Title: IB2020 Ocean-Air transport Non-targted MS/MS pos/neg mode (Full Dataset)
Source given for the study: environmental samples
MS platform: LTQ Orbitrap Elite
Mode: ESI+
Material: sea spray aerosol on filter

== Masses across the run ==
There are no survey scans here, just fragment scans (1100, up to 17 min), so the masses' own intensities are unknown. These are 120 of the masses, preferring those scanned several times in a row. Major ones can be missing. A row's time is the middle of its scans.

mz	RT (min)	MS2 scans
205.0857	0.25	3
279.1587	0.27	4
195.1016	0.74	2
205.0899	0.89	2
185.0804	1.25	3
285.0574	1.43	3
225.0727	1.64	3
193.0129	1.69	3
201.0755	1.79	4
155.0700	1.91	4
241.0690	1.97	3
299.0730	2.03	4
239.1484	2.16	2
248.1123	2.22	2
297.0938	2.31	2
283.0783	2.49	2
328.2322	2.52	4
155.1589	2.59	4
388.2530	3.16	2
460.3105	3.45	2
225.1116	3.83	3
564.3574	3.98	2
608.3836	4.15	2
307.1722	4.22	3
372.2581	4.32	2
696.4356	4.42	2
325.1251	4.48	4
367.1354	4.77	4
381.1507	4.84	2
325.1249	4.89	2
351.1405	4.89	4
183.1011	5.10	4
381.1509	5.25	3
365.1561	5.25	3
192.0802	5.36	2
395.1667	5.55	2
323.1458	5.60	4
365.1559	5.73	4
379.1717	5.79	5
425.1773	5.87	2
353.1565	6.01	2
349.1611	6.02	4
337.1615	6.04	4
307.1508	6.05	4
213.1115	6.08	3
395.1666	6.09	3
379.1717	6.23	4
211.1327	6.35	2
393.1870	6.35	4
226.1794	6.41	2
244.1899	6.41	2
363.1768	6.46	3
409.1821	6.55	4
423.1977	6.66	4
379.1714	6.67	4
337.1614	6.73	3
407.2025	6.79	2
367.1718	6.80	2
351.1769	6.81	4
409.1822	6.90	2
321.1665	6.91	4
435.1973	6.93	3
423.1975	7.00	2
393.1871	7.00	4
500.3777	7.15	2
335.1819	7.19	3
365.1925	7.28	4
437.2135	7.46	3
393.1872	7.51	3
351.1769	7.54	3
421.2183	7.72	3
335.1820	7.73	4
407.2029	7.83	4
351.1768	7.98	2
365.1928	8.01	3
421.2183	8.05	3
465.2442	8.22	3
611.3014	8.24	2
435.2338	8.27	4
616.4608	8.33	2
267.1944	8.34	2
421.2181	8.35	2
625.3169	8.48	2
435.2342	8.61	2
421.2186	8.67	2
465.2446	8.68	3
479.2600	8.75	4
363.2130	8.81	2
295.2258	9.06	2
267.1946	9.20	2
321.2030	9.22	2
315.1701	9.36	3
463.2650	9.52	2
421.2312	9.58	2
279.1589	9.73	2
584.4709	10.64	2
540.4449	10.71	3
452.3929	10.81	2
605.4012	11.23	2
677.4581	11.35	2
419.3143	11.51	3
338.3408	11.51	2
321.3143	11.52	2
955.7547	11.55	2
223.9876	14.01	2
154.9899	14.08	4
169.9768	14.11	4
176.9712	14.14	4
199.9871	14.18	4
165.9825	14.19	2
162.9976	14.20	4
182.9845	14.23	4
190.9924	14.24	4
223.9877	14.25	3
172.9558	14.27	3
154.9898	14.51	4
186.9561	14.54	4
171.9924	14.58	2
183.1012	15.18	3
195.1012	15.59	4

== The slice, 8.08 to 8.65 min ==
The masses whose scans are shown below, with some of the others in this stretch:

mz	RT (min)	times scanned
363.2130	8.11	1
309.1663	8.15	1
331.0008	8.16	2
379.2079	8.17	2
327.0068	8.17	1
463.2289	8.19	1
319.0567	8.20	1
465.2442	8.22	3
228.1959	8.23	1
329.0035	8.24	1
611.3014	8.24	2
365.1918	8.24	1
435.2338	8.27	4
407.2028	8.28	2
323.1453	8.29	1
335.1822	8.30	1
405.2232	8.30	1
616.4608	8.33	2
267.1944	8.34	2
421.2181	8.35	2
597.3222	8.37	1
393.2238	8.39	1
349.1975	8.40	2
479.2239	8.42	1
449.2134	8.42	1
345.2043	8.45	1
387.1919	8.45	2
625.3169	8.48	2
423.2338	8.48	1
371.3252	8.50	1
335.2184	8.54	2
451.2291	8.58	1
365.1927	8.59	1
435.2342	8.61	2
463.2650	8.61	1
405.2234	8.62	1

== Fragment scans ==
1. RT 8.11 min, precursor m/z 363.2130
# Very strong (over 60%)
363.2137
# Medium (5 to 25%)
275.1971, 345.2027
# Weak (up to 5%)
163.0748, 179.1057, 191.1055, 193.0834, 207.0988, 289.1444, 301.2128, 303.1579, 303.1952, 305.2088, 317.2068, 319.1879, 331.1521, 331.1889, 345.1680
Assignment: Ion C19H32NaO5+, likely [M+Na]+ of C19H32O5; structure open.
Fragment ions: 363.2137: C19H32NaO5+ (precursor) | 345.2027: C19H30NaO4+ loss of H2O | 317.2068: C18H30NaO3+ loss of CH2O2 | 303.1952: C19H27O3+ | 301.2128: C18H30NaO2+ loss of CH2O3 | 275.1971: C16H28NaO2+ loss of C3H4O3 | 207.0988: C10H16NaO3+ | 193.0834: C9H14NaO3+ | 191.1055: C12H15O2+ | 179.1057: C11H15O2+ | 163.0748: C10H11O2+

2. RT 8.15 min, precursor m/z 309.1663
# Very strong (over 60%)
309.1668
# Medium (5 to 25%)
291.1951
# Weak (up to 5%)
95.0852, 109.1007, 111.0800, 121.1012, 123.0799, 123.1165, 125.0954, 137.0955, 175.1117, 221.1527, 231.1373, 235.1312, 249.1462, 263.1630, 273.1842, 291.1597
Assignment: Ion C15H26NaO5+, likely [M+Na]+ of C15H26O5; structure open. This ion alone may not settle the call.
Fragment ions: 309.1668: C15H26NaO5+ (precursor) | 249.1462: C13H22NaO3+ loss of C2H4O2 | 235.1312: C14H19O3+ | 231.1373: C15H19O2+ | 221.1527: C14H21O2+ | 175.1117: C12H15O+ | 137.0955: C9H13O+ | 125.0954: C8H13O+ | 123.1165: C9H15+ | 123.0799: C8H11O+ | 121.1012: C9H13+ | 111.0800: C7H11O+ | 109.1007: C8H13+ | 95.0852: C7H11+

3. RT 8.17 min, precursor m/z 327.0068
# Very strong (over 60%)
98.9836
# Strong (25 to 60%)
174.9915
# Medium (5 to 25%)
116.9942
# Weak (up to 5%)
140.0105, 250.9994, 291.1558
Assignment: Tentative composition C9H19Cl3O4P+. Class: Organic phosphoric acids and derivatives.

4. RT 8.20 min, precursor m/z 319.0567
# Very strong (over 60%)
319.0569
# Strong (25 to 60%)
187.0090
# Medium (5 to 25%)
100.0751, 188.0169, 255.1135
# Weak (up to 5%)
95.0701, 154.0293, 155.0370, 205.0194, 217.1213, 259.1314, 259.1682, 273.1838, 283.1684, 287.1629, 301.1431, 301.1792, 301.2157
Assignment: Ion C10H20N2NaO2S3+, likely [M+Na]+ of C10H20N2O2S3; structure open.
Candidates for C10H20N2O2S3 [M+Na]+, with the chance of each: CCN(CC)C(=O)SSSC(=O)N(CC)CC (in silico): 20% | something else: 80%
Fragment ions: 319.0569: C10H20N2NaO2S3+ (precursor) | 255.1135: C10H20N2NaO2S+ loss of S2 | 188.0169: C5H11NNaOS2+ | 100.0751: C5H10NO+

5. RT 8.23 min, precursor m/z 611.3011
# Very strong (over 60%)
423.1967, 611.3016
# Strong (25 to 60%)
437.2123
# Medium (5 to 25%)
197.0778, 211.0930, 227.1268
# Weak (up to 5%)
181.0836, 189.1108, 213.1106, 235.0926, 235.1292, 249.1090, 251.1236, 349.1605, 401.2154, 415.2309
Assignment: Tentative composition C29H48NaO12+.
Fragment ions: 611.3016: C29H48NaO12+ (precursor) | 437.2123: C21H34NaO8+ | 423.1967: C20H32NaO8+ | 249.1090: C12H18NaO4+ | 227.1268: C12H19O4+ | 213.1106: C11H17O4+ | 211.0930: C9H16NaO4+ | 197.0778: C8H14NaO4+ | 189.1108: C9H17O4+

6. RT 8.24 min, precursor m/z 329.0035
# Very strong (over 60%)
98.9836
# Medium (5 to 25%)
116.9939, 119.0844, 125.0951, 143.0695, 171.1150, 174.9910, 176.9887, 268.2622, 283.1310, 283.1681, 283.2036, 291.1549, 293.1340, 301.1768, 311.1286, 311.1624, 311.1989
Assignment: Ion C10H14KN2O4S2+, likely [M+K]+ of C10H14N2O4S2; structure open. Class: Benzene and substituted derivatives. This scan alone may not settle the call.
Fragment ions: 143.0695: C7H11O3+ | 125.0951: C8H13O+ | 119.0844: C9H11+ | 116.9939: C2H6KO3+ | 98.9836: C2H4KO2+

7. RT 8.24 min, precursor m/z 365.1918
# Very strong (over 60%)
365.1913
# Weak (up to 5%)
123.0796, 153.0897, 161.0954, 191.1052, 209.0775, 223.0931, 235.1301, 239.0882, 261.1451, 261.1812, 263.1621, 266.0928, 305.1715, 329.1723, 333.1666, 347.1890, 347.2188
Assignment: Tentative composition C18H30NaO6+.
Fragment ions: 365.1913: C18H30NaO6+ (precursor) | 333.1666: C17H26NaO5+ loss of CH4O | 305.1715: C16H26NaO4+ loss of C2H4O2 | 263.1621: C16H23O3+ | 261.1812: C15H26NaO2+ | 261.1451: C14H22NaO3+ | 239.0882: C10H16NaO5+ | 235.1301: C12H20NaO3+ | 223.0931: C10H16NaO4+ | 209.0775: C9H14NaO4+ | 191.1052: C12H15O2+ | 161.0954: C11H13O+ | 153.0897: C9H13O2+ | 123.0796: C8H11O+

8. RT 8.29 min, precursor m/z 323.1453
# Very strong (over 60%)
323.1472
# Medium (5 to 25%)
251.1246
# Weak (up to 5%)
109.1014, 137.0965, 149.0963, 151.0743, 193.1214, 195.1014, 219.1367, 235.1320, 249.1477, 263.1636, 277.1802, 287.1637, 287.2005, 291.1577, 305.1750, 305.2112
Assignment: Low-mass fragments fit 109.1014 C8H13+.

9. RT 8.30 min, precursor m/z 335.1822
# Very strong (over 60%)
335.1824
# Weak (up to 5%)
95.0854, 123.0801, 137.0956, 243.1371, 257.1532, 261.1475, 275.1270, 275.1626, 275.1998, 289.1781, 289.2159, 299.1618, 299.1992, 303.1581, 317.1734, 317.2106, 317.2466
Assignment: The ion is C17H28NaO5+. This ion alone may not settle the call.
Fragment ions: 335.1824: C17H28NaO5+ (precursor) | 275.1626: C17H23O3+ | 261.1475: C16H21O3+ | 257.1532: C17H21O2+ | 243.1371: C16H19O2+ | 137.0956: C9H13O+ | 123.0801: C8H11O+ | 95.0854: C7H11+

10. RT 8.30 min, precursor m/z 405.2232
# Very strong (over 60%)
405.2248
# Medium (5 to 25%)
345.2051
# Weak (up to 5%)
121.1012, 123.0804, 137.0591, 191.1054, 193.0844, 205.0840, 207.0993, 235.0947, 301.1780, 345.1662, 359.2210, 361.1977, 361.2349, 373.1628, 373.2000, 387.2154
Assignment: Tentative composition C21H34NaO6+. This scan alone may not settle the call.
Fragment ions: 405.2248: C21H34NaO6+ (precursor) | 361.2349: C20H34NaO4+ loss of CO2 | 345.2051: C21H29O4+ | 345.1662: C18H26NaO5+ loss of C3H8O | 301.1780: C19H25O3+ | 235.0947: C13H15O4+ | 207.0993: C10H16NaO3+ | 205.0840: C12H13O3+ | 193.0844: C11H13O3+ | 191.1054: C12H15O2+ | 137.0591: C8H9O2+ | 123.0804: C8H11O+ | 121.1012: C9H13+

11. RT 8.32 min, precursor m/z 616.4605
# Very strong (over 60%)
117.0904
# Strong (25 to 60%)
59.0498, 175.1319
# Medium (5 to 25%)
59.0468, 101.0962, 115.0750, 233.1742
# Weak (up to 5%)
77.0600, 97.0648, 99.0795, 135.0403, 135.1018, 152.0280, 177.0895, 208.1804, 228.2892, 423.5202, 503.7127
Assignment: Tentatively PPG (10), CC(O)COC(C)COC(C)COC(C)COC(C)COC(C)COC(C)COC(C)COC(C)COC(C)CO (C30H62O11, [M+NH4]+).
Candidates for C30H62O11 [M+NH4]+, with the chance of each: PPG (10), CC(O)COC(C)COC(C)COC(C)COC(C)COC(C)COC(C)COC(C)COC(C)COC(C)CO: 64% | CC(O)COC(C)COC(C)COC(C)COC(C)COCC(C)OCC(C)OCC(C)OCC(C)OCC(C)O: 7% | something else: 29%
Fragment ions: 233.1742: C12H25O4+ | 175.1319: C9H19O3+ | 117.0904: C6H13O2+ | 115.0750: C6H11O2+ | 101.0962: C6H13O+ | 59.0498: C3H7O+

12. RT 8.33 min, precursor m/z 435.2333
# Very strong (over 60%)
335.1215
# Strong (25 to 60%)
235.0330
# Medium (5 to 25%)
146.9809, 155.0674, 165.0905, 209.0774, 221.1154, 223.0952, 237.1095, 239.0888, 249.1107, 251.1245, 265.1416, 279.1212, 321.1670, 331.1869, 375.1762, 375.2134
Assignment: Not annotated.

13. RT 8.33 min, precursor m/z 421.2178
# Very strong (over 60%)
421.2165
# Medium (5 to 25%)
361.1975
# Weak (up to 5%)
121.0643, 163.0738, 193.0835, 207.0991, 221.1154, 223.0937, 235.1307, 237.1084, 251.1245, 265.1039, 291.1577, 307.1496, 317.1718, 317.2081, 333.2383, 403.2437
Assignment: Tentative composition C21H34NaO7+.
Fragment ions: 421.2165: C21H34NaO7+ (precursor) | 361.1975: C19H30NaO5+ loss of C2H4O2 | 333.2383: C19H34NaO3+ loss of C2O4 | 317.2081: C18H30NaO3+ | 317.1718: C17H26NaO4+ | 307.1496: C15H24NaO5+ | 291.1577: C17H23O4+ | 265.1039: C12H18NaO5+ | 251.1245: C12H20NaO4+ | 237.1084: C11H18NaO4+ | 235.1307: C14H19O3+ | 223.0937: C10H16NaO4+ | 221.1154: C13H17O3+ | 207.0991: C10H16NaO3+ | 193.0835: C9H14NaO3+ | 163.0738: C10H11O2+ | 121.0643: C8H9O+

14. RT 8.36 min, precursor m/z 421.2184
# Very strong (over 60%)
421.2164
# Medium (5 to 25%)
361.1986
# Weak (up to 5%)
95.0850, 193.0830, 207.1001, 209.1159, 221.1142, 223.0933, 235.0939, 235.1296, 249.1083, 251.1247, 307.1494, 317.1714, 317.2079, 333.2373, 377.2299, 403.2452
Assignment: The ion is C21H34NaO7+.
Fragment ions: 421.2164: C21H34NaO7+ (precursor) | 377.2299: C20H34NaO5+ loss of CO2 | 333.2373: C19H34NaO3+ loss of C2O4 | 317.2079: C18H30NaO3+ | 317.1714: C17H26NaO4+ | 307.1494: C15H24NaO5+ | 251.1247: C12H20NaO4+ | 249.1083: C12H18NaO4+ | 235.1296: C12H20NaO3+ | 235.0939: C11H16NaO4+ | 223.0933: C10H16NaO4+ | 221.1142: C11H18NaO3+ | 209.1159: C12H17O3+ | 207.1001: C12H15O3+ | 193.0830: C9H14NaO3+ | 95.0850: C7H11+

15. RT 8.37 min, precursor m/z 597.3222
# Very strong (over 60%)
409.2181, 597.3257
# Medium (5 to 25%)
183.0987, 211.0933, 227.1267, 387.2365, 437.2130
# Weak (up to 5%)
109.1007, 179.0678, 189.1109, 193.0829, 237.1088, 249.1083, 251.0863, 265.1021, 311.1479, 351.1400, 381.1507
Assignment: Ranked ion formulas (unconfirmed): C29H50NaO11+ 0.38.

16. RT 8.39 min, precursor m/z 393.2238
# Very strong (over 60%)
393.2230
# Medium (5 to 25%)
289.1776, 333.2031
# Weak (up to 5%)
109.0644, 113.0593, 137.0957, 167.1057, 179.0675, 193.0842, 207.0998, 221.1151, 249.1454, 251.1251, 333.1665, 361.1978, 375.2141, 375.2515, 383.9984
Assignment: Tentative composition C20H34NaO6+.
Fragment ions: 393.2230: C20H34NaO6+ (precursor) | 375.2141: C20H32NaO5+ loss of H2O | 361.1978: C19H30NaO5+ loss of CH4O | 333.2031: C18H30NaO4+ loss of C2H4O2 | 333.1665: C17H26NaO5+ loss of C3H8O | 251.1251: C12H20NaO4+ | 249.1454: C13H22NaO3+ | 207.0998: C12H15O3+ | 193.0842: C11H13O3+ | 179.0675: C8H12NaO3+ | 167.1057: C10H15O2+ | 137.0957: C9H13O+ | 113.0593: C6H9O2+ | 109.0644: C7H9O+

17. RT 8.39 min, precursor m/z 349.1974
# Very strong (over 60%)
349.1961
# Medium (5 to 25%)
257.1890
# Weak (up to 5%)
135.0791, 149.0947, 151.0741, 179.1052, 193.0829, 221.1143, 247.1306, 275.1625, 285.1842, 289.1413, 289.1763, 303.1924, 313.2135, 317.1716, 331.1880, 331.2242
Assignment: Tentative composition C18H30NaO5+.
Fragment ions: 349.1961: C18H30NaO5+ (precursor) | 331.1880: C18H28NaO4+ loss of H2O | 317.1716: C17H26NaO4+ loss of CH4O | 303.1924: C17H28NaO3+ loss of CH2O2 | 289.1763: C16H26NaO3+ loss of C2H4O2 | 275.1625: C17H23O3+ | 257.1890: C18H25O+ | 221.1143: C11H18NaO3+ | 193.0829: C9H14NaO3+ | 179.1052: C11H15O2+ | 151.0741: C9H11O2+ | 149.0947: C10H13O+ | 135.0791: C9H11O+

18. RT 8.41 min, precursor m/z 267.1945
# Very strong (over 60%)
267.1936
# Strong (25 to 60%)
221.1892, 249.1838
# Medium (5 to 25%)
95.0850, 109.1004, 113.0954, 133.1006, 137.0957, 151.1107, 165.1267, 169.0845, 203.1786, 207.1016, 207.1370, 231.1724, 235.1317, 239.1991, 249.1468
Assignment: The ion is C16H27O3+.
Fragment ions: 267.1936: C16H27O3+ (precursor) | 249.1838: C16H25O2+ loss of H2O | 239.1991: C15H27O2+ loss of CO | 231.1724: C16H23O+ loss of 2 H2O | 221.1892: C15H25O+ loss of CH2O2 | 207.1370: C13H19O2+ loss of C3H8O | 203.1786: C15H23+ loss of CH2O2 + H2O | 169.0845: C9H13O3+ loss of C7H14 | 165.1267: C11H17O+ | 151.1107: C10H15O+ | 137.0957: C9H13O+ | 133.1006: C10H13+ | 113.0954: C7H13O+ | 109.1004: C8H13+ | 95.0850: C7H11+

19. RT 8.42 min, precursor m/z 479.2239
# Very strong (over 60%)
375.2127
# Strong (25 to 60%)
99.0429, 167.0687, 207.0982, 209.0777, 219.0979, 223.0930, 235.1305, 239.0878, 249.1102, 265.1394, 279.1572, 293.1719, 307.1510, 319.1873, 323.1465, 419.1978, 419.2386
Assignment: Tentative composition C23H36NaO9+.
Fragment ions: 375.2127: C20H32NaO5+ | 319.1873: C17H28NaO4+ | 307.1510: C15H24NaO5+ | 293.1719: C15H26NaO4+ | 279.1572: C16H23O4+ | 265.1394: C13H22NaO4+ | 249.1102: C14H17O4+ | 239.0878: C10H16NaO5+ | 235.1305: C12H20NaO3+ | 223.0930: C10H16NaO4+ | 219.0979: C11H16NaO3+ | 209.0777: C9H14NaO4+ | 207.0982: C10H16NaO3+ | 167.0687: C9H11O3+ | 99.0429: C5H7O2+

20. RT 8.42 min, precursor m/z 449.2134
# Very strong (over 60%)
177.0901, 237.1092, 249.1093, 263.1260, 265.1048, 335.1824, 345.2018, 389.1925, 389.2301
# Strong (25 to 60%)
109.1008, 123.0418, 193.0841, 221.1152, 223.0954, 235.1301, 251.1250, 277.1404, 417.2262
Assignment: Tentative composition C22H34NaO8+.
Fragment ions: 389.1925: C20H30NaO6+ loss of C2H4O2 | 345.2018: C19H30NaO4+ | 277.1404: C14H22NaO4+ | 263.1260: C15H19O4+ | 251.1250: C12H20NaO4+ | 249.1093: C12H18NaO4+ | 237.1092: C11H18NaO4+ | 235.1301: C12H20NaO3+ | 223.0954: C12H15O4+ | 221.1152: C13H17O3+ | 177.0901: C11H13O2+ | 123.0418: C5H8NaO2+ | 109.1008: C8H13+

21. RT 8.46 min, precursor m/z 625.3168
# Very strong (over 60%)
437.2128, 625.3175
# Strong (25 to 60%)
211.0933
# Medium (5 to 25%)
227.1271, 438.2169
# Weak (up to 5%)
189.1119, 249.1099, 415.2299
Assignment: Tentative composition C30H50NaO12+.
Fragment ions: 625.3175: C30H50NaO12+ (precursor) | 437.2128: C21H34NaO8+ | 227.1271: C12H19O4+ | 211.0933: C9H16NaO4+

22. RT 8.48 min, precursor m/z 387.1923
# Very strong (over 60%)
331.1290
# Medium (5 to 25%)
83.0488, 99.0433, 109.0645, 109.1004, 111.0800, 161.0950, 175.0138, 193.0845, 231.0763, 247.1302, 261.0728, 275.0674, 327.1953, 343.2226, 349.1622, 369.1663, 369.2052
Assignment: Tentative composition C21H27N2O5+. This scan alone may not settle the call.
Fragment ions: 331.1290: C17H19N2O5+ loss of C4H8 | 231.0763: C12H11N2O3+ | 193.0845: C11H13O3+ | 161.0950: C11H13O+ | 111.0800: C7H11O+ | 109.1004: C8H13+ | 109.0645: C7H9O+ | 99.0433: C5H7O2+ | 83.0488: C5H7O+

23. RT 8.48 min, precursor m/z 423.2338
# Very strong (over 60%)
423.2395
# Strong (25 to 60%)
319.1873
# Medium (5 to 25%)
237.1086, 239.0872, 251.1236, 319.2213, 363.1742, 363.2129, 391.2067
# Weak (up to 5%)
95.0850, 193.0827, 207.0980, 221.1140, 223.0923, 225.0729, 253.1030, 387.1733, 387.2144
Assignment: Mass differences fit CH4O to 391.2067, C2H4O2 to 363.2129. Low-mass fragments fit 95.0850 C7H11+. Ranked ion formulas (unconfirmed): C21H36NaO7+ 0.17.

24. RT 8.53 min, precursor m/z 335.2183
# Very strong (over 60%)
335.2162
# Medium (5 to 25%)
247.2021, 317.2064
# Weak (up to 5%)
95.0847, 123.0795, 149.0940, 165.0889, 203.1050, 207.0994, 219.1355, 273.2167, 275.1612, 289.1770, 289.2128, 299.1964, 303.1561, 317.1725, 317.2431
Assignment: Ion C18H32NaO4+, likely [M+Na]+ of C18H32O4; structure open. This scan alone may not settle the call.
Fragment ions: 335.2162: C18H32NaO4+ (precursor) | 317.2064: C18H30NaO3+ loss of H2O | 289.2128: C17H30NaO2+ loss of CH2O2 | 289.1770: C16H26NaO3+ loss of C2H6O | 275.1612: C15H24NaO3+ loss of C3H8O | 273.2167: C17H30NaO+ loss of CH2O3 | 247.2021: C15H28NaO+ loss of C3H4O3 | 219.1355: C12H20NaO2+ | 149.0940: C8H14NaO+ | 123.0795: C8H11O+ | 95.0847: C7H11+

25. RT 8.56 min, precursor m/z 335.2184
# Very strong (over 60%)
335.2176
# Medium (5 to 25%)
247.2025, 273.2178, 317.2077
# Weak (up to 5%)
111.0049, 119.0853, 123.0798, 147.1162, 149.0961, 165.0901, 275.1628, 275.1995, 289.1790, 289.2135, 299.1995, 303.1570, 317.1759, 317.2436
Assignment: Ion C18H32NaO4+, likely [M+Na]+ of C18H32O4; structure open.
Fragment ions: 335.2176: C18H32NaO4+ (precursor) | 317.2077: C18H30NaO3+ loss of H2O | 289.2135: C17H30NaO2+ loss of CH2O2 | 273.2178: C17H30NaO+ loss of CH2O3 | 247.2025: C15H28NaO+ loss of C3H4O3 | 123.0798: C8H11O+ | 111.0049: C3H4NaO3+

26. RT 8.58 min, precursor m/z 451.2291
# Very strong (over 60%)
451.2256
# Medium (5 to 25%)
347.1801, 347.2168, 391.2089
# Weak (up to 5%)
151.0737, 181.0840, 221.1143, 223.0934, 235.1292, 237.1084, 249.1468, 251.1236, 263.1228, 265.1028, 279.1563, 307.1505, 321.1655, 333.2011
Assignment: Tentative composition C22H36NaO8+.
Fragment ions: 451.2256: C22H36NaO8+ (precursor) | 347.2168: C19H32NaO4+ | 347.1801: C18H28NaO5+ | 333.2011: C18H30NaO4+ | 321.1655: C16H26NaO5+ | 307.1505: C15H24NaO5+ | 279.1563: C14H24NaO4+ | 265.1028: C12H18NaO5+ | 251.1236: C12H20NaO4+ | 249.1468: C15H21O3+ | 237.1084: C11H18NaO4+ | 235.1292: C12H20NaO3+ | 223.0934: C10H16NaO4+ | 221.1143: C11H18NaO3+

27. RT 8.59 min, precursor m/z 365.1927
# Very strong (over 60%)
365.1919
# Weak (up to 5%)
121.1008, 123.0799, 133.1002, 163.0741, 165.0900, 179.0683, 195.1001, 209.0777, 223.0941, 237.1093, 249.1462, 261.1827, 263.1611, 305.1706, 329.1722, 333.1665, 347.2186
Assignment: Tentative composition C18H30NaO6+.
Fragment ions: 365.1919: C18H30NaO6+ (precursor) | 333.1665: C17H26NaO5+ loss of CH4O | 305.1706: C16H26NaO4+ loss of C2H4O2 | 263.1611: C14H24NaO3+ | 249.1462: C13H22NaO3+ | 237.1093: C11H18NaO4+ | 223.0941: C10H16NaO4+ | 209.0777: C9H14NaO4+ | 195.1001: C11H15O3+ | 165.0900: C10H13O2+ | 163.0741: C10H11O2+ | 133.1002: C10H13+ | 123.0799: C8H11O+ | 121.1008: C9H13+

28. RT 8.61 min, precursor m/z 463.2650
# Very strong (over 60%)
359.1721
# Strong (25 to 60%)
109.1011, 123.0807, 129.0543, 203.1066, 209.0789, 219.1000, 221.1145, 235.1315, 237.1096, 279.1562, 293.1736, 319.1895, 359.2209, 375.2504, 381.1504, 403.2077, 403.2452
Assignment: Low-mass fragments fit 129.0543 C6H9O3+, 123.0807 C8H11O+, 109.1011 C8H13+.

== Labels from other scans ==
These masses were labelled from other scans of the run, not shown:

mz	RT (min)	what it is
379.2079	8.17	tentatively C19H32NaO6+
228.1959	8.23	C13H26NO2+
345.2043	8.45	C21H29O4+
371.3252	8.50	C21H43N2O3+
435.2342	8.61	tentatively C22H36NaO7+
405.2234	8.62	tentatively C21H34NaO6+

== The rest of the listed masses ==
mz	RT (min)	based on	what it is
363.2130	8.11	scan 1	probably C19H32O5 [M+Na]+
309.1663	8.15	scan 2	probably C15H26O5 [M+Na]+
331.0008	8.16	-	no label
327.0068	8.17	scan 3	tentatively C9H19Cl3O4P+
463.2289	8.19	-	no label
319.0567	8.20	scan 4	probably C10H20N2O2S3 [M+Na]+
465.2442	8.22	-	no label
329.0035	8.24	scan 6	probably C10H14N2O4S2 [M+K]+
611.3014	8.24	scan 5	tentatively C29H48NaO12+
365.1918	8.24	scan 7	tentatively C18H30NaO6+
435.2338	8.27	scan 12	no label
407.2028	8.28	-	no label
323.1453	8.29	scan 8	no label
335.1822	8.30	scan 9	probably C17H28NaO5+
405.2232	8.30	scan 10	tentatively C21H34NaO6+
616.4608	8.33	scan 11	tentatively PPG (10), C30H62O11 [M+NH4]+, usually a lab contaminant
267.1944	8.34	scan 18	C16H27O3+
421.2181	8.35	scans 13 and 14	tentatively C21H34NaO7+
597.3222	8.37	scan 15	no label
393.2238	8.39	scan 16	tentatively C20H34NaO6+
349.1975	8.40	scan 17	tentatively C18H30NaO5+
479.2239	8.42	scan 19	tentatively C23H36NaO9+
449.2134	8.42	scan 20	tentatively C22H34NaO8+
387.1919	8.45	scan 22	tentatively C21H27N2O5+
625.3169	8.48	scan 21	tentatively C30H50NaO12+
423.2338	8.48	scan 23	no label
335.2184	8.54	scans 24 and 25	probably C18H32O4 [M+Na]+
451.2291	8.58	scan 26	tentatively C22H36NaO8+
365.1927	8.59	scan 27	tentatively C18H30NaO6+
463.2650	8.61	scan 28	no label